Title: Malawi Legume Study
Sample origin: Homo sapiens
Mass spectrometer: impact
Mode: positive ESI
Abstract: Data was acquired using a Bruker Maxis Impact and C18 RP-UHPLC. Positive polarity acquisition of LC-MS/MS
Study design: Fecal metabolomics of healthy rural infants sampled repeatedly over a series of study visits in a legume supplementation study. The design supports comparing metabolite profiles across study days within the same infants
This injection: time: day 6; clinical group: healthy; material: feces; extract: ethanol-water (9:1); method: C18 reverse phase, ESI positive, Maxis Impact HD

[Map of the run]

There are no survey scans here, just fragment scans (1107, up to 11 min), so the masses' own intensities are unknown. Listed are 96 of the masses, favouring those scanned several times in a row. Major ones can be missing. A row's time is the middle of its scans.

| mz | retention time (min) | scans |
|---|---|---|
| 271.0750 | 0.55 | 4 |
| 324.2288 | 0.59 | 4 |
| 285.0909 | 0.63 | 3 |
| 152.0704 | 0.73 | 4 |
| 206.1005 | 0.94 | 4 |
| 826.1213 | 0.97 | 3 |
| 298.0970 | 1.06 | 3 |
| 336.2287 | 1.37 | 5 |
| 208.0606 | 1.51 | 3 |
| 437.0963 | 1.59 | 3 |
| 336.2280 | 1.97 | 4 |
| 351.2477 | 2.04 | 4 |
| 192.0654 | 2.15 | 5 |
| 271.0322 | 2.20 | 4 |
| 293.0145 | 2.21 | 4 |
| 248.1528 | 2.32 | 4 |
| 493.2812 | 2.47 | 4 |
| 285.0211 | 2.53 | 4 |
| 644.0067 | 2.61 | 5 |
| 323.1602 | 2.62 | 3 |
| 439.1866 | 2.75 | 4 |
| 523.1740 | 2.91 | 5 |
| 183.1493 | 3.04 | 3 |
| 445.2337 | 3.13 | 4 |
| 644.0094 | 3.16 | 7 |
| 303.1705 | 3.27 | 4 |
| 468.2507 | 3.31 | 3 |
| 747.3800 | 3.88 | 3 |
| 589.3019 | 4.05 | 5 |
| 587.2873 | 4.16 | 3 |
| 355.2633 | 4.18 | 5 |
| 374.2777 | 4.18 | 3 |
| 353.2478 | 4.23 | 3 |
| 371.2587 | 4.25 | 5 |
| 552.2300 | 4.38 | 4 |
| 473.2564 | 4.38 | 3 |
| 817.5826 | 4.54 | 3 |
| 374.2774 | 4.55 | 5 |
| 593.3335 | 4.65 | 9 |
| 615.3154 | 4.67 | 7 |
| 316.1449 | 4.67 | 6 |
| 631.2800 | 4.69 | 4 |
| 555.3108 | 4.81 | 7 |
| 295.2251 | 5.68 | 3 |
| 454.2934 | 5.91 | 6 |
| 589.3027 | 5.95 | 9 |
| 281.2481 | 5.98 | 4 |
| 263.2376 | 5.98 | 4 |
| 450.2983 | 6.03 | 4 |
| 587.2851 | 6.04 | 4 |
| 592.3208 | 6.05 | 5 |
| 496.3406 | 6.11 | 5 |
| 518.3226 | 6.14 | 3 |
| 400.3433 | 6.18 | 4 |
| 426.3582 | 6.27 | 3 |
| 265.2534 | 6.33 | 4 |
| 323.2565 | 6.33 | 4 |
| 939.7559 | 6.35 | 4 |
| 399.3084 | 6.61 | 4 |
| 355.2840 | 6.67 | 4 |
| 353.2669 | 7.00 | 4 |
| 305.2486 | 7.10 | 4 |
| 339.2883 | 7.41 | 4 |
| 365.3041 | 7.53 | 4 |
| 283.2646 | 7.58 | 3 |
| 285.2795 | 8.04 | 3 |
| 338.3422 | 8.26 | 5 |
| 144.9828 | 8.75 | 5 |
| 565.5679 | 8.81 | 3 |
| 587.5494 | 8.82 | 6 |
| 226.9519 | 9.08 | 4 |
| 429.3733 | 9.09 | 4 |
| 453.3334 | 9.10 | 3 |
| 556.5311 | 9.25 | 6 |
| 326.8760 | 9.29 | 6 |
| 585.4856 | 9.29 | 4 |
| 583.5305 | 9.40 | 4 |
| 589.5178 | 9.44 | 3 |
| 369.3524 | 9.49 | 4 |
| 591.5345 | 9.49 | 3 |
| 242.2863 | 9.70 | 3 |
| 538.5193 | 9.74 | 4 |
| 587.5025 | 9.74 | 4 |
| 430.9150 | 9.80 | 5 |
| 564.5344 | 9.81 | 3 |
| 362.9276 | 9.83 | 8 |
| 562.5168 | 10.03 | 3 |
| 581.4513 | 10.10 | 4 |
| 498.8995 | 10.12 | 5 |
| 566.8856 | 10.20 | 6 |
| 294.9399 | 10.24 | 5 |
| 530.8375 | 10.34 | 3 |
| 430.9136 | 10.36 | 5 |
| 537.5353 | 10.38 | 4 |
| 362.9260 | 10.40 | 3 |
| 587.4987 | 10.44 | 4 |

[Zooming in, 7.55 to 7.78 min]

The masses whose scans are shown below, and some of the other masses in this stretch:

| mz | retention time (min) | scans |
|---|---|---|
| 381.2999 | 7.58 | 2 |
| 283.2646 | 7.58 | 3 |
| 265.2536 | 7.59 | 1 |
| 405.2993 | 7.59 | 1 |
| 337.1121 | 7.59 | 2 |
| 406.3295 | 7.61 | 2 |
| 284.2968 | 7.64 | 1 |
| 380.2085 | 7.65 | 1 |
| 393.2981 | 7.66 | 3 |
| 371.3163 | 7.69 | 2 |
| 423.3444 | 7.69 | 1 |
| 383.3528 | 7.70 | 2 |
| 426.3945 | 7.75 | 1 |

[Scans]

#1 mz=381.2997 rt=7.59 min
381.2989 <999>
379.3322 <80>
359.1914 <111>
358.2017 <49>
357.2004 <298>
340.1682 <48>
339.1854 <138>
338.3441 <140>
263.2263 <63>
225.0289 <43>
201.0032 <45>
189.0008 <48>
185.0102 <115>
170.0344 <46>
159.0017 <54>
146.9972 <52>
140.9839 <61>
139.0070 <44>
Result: Ion formula probably C23H41O4+. A better scan would help confirm this.

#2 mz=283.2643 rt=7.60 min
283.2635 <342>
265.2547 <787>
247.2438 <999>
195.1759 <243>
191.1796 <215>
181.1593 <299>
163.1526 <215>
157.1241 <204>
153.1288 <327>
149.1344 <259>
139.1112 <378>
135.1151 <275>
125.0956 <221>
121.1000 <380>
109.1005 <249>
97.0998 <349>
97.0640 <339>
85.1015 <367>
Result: Ion formula C18H35O2+; adduct and structure open. A better scan would help confirm this.

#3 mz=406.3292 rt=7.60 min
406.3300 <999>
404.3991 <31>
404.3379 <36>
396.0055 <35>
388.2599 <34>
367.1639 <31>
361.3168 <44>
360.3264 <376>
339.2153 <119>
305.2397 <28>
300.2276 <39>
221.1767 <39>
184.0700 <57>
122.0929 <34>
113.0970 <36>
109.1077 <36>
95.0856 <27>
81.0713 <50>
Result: Ion formula probably C25H44NO3+. A better scan would help confirm this. (p = 0.88).
Fragment ions:
  m/z 406.3300 precursor
  m/z 360.3264 C24H42NO+
  m/z 221.1767 C14H23NO+•
  m/z 113.0970 C7H13O+
  m/z 95.0856 C7H11+

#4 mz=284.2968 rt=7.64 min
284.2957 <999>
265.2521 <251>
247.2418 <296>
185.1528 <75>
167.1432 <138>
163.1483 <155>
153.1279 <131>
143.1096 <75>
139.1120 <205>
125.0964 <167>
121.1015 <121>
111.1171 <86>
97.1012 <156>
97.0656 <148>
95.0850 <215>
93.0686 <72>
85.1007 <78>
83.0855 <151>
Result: Ion formula probably C18H38NO+.

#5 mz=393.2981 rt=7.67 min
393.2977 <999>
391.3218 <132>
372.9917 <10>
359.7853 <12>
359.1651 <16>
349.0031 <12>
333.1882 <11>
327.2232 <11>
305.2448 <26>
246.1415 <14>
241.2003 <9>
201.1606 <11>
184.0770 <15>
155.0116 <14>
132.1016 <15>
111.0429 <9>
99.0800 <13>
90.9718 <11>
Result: Ion formula probably C24H41O4+. A better scan would help confirm this.

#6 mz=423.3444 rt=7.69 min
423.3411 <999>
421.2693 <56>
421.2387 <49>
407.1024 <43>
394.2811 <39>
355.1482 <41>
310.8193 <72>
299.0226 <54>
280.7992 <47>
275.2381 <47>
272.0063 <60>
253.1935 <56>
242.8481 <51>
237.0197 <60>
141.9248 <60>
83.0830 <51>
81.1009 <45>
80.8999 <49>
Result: Ion formula C24H48NaO4+; adduct and structure open. Another ion of the same compound would help confirm this.

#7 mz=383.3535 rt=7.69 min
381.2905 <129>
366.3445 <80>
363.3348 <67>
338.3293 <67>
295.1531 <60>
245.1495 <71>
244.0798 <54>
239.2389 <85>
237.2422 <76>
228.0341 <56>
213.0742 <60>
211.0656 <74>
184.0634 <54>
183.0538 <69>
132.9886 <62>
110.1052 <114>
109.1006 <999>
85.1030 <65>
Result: Ion formula probably C24H47O3+. (p = 0.78).
Fragment ions:
  m/z 109.1006 C8H13+

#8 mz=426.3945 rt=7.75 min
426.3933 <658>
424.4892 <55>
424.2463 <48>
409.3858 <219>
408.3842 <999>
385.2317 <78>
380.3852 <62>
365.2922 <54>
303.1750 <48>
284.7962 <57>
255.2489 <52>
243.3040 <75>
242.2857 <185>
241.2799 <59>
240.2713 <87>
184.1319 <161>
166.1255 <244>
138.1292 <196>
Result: Ion C26H52NO3+, likely [M+H]+ of C26H51NO3; structure open. A better scan would help confirm this. (p = 0.72).
Fragment ions:
  m/z 426.3933 precursor
  m/z 408.3842 C26H50NO2+
  m/z 242.2857 C16H36N+
  m/z 184.1319 C10H18NO2+

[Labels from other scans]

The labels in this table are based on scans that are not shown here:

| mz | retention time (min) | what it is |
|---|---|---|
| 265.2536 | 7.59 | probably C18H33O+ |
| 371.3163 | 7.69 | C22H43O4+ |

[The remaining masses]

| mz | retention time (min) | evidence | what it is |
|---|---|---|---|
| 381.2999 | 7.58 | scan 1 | tentatively C23H41O4+ |
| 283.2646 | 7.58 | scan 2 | probably C18H35O2+ |
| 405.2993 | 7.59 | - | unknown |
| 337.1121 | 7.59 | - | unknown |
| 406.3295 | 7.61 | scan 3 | tentatively C25H44NO3+ |
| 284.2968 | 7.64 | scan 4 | tentatively C18H38NO+ |
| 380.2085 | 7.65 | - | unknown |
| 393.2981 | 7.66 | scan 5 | tentatively C24H41O4+ |
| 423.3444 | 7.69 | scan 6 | probably C24H48NaO4+ |
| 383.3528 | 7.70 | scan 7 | tentatively C24H47O3+ |
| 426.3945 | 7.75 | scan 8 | probably C26H51NO3 [M+H]+ |